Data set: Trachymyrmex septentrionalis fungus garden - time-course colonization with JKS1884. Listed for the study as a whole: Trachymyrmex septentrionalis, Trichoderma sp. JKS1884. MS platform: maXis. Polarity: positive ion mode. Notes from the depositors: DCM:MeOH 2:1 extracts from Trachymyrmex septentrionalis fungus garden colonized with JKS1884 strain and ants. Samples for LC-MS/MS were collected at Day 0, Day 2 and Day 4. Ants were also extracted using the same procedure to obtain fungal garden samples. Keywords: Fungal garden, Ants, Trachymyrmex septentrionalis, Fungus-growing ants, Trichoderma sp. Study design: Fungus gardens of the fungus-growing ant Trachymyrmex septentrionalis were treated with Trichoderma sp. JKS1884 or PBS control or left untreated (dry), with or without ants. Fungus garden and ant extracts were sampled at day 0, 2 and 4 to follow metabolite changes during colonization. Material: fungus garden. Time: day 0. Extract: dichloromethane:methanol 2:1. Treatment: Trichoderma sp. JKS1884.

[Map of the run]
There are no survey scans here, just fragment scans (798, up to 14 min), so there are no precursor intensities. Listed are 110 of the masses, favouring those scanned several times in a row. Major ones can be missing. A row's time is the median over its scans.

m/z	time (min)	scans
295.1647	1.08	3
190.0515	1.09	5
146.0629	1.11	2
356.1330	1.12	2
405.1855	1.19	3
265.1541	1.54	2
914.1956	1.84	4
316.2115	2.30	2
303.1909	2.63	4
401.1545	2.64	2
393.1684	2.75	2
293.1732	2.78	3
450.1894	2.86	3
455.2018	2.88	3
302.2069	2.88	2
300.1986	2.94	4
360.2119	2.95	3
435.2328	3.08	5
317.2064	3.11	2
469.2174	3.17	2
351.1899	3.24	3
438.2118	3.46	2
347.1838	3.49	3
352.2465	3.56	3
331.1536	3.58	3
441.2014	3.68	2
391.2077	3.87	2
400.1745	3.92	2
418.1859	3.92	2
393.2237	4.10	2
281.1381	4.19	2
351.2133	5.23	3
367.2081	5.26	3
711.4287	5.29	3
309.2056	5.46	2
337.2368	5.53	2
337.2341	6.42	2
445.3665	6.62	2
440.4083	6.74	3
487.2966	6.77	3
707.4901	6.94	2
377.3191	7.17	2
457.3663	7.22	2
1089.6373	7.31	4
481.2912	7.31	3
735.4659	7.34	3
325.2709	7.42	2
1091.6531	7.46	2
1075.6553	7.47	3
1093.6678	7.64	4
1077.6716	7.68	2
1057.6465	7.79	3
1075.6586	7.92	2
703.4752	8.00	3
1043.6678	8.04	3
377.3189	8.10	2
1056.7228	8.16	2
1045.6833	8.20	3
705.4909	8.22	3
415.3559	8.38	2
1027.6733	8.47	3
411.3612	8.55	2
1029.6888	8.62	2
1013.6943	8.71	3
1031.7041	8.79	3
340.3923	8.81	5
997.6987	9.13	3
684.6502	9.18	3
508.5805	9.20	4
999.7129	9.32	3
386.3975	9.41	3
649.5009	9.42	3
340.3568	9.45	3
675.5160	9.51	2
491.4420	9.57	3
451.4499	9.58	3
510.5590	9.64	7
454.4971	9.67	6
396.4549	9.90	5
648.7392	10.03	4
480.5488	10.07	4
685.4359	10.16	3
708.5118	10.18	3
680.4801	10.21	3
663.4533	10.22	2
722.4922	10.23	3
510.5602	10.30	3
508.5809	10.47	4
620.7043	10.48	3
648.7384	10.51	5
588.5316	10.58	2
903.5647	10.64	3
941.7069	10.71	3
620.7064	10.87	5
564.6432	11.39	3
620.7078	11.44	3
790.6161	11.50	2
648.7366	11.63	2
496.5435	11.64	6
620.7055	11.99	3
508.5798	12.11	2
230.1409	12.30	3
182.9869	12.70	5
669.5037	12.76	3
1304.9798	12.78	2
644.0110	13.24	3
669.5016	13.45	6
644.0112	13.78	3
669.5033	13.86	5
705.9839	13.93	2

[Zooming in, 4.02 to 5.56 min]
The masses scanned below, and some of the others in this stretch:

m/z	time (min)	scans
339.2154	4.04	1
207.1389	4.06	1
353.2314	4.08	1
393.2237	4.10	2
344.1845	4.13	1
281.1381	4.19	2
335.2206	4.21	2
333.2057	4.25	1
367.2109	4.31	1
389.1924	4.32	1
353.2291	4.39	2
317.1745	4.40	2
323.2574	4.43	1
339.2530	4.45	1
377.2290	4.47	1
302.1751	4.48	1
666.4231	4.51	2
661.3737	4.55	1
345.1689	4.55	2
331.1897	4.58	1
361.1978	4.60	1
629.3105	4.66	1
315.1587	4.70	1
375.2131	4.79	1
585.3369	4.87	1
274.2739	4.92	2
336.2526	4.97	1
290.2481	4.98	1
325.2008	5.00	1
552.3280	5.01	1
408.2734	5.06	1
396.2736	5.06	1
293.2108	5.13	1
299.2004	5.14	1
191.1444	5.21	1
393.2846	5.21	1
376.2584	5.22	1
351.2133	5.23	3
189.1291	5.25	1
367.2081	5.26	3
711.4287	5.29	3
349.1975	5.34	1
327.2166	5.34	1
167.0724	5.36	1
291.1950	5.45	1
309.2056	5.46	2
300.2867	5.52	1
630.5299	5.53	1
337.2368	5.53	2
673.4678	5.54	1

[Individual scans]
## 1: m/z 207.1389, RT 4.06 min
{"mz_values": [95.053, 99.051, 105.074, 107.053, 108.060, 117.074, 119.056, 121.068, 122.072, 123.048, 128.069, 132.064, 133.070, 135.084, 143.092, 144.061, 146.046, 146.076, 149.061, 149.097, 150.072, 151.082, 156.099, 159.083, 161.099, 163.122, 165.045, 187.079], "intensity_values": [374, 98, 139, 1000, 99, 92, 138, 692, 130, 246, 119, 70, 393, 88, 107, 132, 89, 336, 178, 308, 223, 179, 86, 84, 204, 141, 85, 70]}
Ion formula probably C13H19O2+. This spectrum alone may not be enough to confirm it. Much of the strong signal is not assigned to this ion.

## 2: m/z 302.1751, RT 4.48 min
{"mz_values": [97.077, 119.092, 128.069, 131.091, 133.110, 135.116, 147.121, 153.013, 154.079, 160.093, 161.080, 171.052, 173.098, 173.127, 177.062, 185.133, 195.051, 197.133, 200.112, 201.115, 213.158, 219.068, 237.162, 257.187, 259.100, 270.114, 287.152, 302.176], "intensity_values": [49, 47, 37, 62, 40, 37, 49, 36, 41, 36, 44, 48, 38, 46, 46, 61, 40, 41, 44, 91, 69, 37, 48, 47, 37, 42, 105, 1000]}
Ion formula probably C18H24NO3+.

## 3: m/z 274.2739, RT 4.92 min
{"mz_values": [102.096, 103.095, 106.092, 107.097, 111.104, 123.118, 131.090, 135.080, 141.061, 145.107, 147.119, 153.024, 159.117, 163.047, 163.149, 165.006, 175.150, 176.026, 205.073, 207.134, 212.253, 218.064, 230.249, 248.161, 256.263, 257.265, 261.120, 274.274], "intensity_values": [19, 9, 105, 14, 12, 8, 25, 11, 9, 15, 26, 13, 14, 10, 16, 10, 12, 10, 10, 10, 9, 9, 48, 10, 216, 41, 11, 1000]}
Likely formula C16H35NO2 ([M+H]+, ion C16H36NO2+).

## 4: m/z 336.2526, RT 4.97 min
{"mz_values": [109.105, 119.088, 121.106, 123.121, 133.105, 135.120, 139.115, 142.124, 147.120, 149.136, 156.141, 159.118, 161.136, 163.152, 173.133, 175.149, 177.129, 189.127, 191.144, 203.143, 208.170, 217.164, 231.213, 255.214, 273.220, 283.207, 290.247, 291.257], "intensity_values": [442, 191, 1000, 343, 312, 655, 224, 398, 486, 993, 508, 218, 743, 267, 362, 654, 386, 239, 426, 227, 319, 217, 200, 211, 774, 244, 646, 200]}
Ion formula probably C20H34NO3+. This ion alone may not settle the call. Much of the strong signal is not assigned to this ion.

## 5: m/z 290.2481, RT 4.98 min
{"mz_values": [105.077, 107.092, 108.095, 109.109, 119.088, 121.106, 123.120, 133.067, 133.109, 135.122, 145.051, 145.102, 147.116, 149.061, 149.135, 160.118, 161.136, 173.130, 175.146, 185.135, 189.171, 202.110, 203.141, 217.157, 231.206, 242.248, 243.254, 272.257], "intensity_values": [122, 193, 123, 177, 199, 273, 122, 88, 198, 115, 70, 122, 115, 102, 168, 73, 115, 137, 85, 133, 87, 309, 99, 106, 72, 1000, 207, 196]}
Ion formula probably C19H32NO+. Much of the strong signal is not assigned to this ion.

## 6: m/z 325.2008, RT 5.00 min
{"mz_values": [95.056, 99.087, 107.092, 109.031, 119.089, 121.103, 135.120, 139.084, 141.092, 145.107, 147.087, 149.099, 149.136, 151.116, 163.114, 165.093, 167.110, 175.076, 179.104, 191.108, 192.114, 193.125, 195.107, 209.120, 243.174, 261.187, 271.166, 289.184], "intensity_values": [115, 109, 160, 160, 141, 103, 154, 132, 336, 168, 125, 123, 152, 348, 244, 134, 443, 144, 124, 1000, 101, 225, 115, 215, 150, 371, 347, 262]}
Ion formula probably C18H29O5+. This spectrum alone may not be enough to confirm it. Much of the strong signal is not assigned to this ion.

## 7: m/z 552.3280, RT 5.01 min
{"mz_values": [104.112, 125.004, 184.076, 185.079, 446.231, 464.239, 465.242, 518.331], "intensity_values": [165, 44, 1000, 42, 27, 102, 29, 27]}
Tentatively the lipid PC 18:1;O (C26H50NO9P, [M+H]+). A better scan would help confirm this.

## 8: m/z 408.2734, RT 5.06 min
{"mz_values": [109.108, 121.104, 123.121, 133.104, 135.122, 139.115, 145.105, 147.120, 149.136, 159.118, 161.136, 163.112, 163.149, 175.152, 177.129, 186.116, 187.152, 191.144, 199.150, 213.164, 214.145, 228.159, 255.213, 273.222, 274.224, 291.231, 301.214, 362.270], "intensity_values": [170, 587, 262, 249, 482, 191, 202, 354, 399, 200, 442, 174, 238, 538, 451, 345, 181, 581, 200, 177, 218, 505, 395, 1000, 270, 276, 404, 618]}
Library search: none. No formula scored well. Mass differences fit CH2O2 to 362.270. By mass alone: 163.149 C12H19+, 159.118 C12H15+.

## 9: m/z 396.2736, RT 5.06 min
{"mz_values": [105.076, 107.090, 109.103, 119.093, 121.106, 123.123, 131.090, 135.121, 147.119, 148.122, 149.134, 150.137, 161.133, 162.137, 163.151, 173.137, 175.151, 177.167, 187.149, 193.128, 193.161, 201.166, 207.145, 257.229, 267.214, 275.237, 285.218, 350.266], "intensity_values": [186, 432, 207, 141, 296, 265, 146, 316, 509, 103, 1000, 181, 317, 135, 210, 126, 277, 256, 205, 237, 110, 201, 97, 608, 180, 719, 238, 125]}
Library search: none. No formula scored well. By mass alone: 161.133 C12H17+, 149.134 C11H17+.

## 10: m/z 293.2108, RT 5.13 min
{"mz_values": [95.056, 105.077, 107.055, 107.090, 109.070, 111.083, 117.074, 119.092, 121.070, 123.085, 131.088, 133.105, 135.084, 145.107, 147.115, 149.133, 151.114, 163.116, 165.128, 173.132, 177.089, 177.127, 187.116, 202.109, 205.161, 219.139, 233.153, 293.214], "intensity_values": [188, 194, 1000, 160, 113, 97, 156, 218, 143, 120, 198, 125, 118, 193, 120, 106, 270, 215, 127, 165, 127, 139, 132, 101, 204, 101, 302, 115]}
Ion formula C18H29O3+; adduct and structure open. A better scan would help confirm this. Much of the strong signal is not assigned to this ion.

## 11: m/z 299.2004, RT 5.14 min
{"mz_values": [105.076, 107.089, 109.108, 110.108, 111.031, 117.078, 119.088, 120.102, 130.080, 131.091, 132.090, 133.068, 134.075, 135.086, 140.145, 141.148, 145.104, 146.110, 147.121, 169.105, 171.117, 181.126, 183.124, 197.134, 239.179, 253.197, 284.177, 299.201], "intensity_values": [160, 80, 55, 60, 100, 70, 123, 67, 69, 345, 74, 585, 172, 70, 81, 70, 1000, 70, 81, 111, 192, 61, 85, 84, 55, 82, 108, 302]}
Ion formula C20H27O2+; adduct and structure open. Much of the strong signal is not assigned to this ion.

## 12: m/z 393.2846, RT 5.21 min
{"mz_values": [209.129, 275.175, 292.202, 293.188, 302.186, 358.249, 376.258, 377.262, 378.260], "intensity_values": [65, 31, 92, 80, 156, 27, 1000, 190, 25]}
Ion formula C21H37N4O3+; adduct and structure open. This ion alone may not settle the call.

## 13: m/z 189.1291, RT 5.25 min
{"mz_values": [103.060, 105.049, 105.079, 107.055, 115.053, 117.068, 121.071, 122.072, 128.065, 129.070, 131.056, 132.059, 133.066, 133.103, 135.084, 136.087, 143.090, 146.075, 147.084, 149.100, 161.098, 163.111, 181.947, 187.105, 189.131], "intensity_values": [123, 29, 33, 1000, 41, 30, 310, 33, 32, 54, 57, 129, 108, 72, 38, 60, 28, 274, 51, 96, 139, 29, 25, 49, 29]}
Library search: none. No formula scored well. Mass differences fit C2H4 to 161.098. By mass alone: 129.070 C10H9+.

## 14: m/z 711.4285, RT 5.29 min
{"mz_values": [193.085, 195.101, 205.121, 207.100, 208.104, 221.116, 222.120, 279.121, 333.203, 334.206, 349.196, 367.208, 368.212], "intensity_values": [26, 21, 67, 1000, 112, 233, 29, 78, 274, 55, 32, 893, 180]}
Ion formula probably C36H64NaO12+.
Annotated peaks: m/z 205.121 C11H18NaO2+ | m/z 207.100 C10H16NaO3+ | m/z 221.116 C11H18NaO3+ | m/z 279.121 C13H20NaO5+ | m/z 333.203 C18H30NaO4+ | m/z 367.208 C27H27O+

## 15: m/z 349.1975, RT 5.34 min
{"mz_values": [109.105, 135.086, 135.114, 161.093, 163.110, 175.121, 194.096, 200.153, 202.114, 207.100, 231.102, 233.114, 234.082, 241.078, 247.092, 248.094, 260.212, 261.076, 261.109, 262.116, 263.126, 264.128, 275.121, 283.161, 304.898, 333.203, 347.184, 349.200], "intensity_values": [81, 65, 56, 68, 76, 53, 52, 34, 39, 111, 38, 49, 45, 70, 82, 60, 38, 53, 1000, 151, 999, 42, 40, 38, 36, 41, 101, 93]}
Ion formula probably C18H30NaO5+. This ion alone may not settle the call.

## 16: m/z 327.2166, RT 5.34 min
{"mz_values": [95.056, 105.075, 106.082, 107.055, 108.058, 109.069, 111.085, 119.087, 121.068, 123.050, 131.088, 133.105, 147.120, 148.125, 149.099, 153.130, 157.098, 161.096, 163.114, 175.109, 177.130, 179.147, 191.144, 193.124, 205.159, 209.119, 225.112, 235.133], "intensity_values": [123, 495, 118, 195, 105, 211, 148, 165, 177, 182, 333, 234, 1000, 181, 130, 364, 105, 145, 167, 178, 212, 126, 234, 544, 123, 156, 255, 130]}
Ion formula probably C18H31O5+. A better scan would help confirm this. Much of the strong signal is not assigned to this ion.

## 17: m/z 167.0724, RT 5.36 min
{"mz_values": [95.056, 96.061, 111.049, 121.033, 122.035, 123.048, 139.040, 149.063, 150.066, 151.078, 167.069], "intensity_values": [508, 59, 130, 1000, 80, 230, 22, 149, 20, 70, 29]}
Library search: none. No formula scored well. Mass differences fit H2O to 149.063, C2H6O to 121.033.

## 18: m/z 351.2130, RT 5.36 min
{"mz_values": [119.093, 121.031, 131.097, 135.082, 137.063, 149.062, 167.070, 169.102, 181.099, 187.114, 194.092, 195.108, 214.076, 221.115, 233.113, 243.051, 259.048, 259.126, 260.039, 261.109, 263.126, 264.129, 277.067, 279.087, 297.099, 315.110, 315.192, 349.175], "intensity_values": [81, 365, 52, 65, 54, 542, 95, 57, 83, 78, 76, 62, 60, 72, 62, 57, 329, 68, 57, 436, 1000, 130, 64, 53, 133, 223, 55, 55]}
Ion formula probably C18H32NaO5+. A better scan would help confirm this. Much of the strong signal is not assigned to this ion.

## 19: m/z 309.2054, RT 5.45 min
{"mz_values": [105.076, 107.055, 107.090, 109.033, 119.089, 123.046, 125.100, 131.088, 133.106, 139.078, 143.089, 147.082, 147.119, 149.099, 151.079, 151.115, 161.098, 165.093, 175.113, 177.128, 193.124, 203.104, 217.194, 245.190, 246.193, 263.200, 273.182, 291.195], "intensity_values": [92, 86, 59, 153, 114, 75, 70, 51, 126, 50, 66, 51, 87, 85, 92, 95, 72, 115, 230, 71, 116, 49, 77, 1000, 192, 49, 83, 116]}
Ion formula C18H29O4+; adduct and structure open. A better scan would help confirm this.
Annotated peaks: m/z 147.082 C10H11O+ | m/z 165.093 C10H13O2+ | m/z 175.113 C12H15O+ | m/z 177.128 C12H17O+ | m/z 193.124 C12H17O2+ | m/z 245.190 C17H25O+ (CH2O2 + H2O lost)
Chance of each structure for C18H28O4 [M+H]+: CC(C)CC1C(=O)OC2OC3(C)CCC4C(C)CCC1C24O3 (0.17) | CCCCC1C(=O)OC2OC3(C)CCC4C(C)CCC1C24O3 (0.14) | 16-B1-PhytoP (LMFA02030004), CCC(O)C=CC1=C(CCCCCCCC(=O)O)C(=O)CC1 (0.04) | something else (0.65)

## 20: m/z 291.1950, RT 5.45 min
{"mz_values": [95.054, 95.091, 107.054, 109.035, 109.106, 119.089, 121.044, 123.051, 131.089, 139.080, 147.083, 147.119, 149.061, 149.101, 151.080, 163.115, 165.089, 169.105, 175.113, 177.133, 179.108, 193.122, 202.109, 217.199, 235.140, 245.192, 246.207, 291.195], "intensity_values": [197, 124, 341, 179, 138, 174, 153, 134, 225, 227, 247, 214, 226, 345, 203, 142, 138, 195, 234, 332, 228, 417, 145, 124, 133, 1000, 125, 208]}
Ion formula C18H27O3+; adduct and structure open. A better scan would help confirm this. Much of the strong signal is not assigned to this ion.

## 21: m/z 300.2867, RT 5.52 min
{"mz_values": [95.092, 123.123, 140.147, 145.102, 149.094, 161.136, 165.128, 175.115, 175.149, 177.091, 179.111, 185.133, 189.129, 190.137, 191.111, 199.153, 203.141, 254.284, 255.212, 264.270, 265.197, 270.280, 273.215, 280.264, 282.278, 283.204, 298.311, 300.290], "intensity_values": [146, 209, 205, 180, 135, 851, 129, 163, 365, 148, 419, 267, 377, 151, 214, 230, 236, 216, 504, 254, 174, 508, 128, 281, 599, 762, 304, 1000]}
Ion formula C18H38NO2+; adduct and structure open. A better scan would help confirm this. Much of the strong signal is not assigned to this ion.

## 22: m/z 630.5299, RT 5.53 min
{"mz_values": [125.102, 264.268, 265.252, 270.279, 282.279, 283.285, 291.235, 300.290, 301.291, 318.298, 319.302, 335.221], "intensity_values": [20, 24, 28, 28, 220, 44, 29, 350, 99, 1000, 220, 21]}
Ion formula probably C36H72NO7+.

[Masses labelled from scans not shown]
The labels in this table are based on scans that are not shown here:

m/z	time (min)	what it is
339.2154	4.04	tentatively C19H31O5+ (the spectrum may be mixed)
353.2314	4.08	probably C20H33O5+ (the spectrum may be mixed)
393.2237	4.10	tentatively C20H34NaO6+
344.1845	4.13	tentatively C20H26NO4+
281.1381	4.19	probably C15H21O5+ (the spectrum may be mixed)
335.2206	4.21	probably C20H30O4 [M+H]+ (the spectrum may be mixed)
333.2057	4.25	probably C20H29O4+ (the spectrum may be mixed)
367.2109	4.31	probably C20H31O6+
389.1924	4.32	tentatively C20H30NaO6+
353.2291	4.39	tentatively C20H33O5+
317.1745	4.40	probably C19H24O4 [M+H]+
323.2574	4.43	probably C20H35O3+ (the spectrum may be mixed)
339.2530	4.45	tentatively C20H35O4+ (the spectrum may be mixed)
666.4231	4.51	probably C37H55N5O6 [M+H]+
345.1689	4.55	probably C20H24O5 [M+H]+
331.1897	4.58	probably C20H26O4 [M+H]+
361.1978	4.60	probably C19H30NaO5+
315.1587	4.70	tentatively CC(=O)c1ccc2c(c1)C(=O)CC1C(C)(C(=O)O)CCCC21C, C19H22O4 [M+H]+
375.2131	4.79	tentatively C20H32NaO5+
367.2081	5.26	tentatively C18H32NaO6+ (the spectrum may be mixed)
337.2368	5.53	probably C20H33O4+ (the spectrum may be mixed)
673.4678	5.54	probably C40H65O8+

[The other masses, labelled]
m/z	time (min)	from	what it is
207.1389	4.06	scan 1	tentatively C13H19O2+ (the spectrum may be mixed)
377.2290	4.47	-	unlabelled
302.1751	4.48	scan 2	tentatively C18H24NO3+
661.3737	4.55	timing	probably [2M+H]+ of the molecule that gives 331.1897 (C20H26O4)
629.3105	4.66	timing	probably [2M+H]+ of the molecule that gives 315.1587 (tentatively CC(=O)c1ccc2c(c1)C(=O)CC1C(C)(C(=O)O)CCCC21C)
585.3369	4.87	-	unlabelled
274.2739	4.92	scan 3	probably C16H35NO2 [M+H]+
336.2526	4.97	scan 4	tentatively C20H34NO3+ (the spectrum may be mixed)
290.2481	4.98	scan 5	tentatively C19H32NO+ (the spectrum may be mixed)
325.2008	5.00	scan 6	tentatively C18H29O5+ (the spectrum may be mixed)
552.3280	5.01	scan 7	tentatively PC 18:1;O, C26H50NO9P [M+H]+
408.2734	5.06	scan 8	unlabelled
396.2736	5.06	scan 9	unlabelled
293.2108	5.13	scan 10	probably C18H29O3+ (the spectrum may be mixed)
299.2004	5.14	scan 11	probably C20H27O2+ (the spectrum may be mixed)
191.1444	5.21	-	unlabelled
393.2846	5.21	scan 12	probably C21H37N4O3+
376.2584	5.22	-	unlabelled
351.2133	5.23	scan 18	tentatively C18H32NaO5+ (the spectrum may be mixed)
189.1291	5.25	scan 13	unlabelled
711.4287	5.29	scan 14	tentatively C36H64NaO12+
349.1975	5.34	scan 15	tentatively C18H30NaO5+
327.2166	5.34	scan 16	tentatively C18H31O5+ (the spectrum may be mixed)
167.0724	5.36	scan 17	unlabelled
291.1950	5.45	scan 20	probably C18H27O3+ (the spectrum may be mixed)
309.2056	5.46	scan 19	probably C18H29O4+
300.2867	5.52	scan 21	probably C18H38NO2+ (the spectrum may be mixed)
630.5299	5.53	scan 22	tentatively C36H72NO7+

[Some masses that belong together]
- At 4.58 min, 2 masses probably come from one molecule, C20H26O4: 331.1897 [M+H]+ and 661.3737 [2M+H]+.
- At 4.70 min, 2 masses probably come from one molecule, tentatively CC(=O)c1ccc2c(c1)C(=O)CC1C(C)(C(=O)O)CCCC21C (C19H22O4): 315.1587 [M+H]+ and 629.3105 [2M+H]+.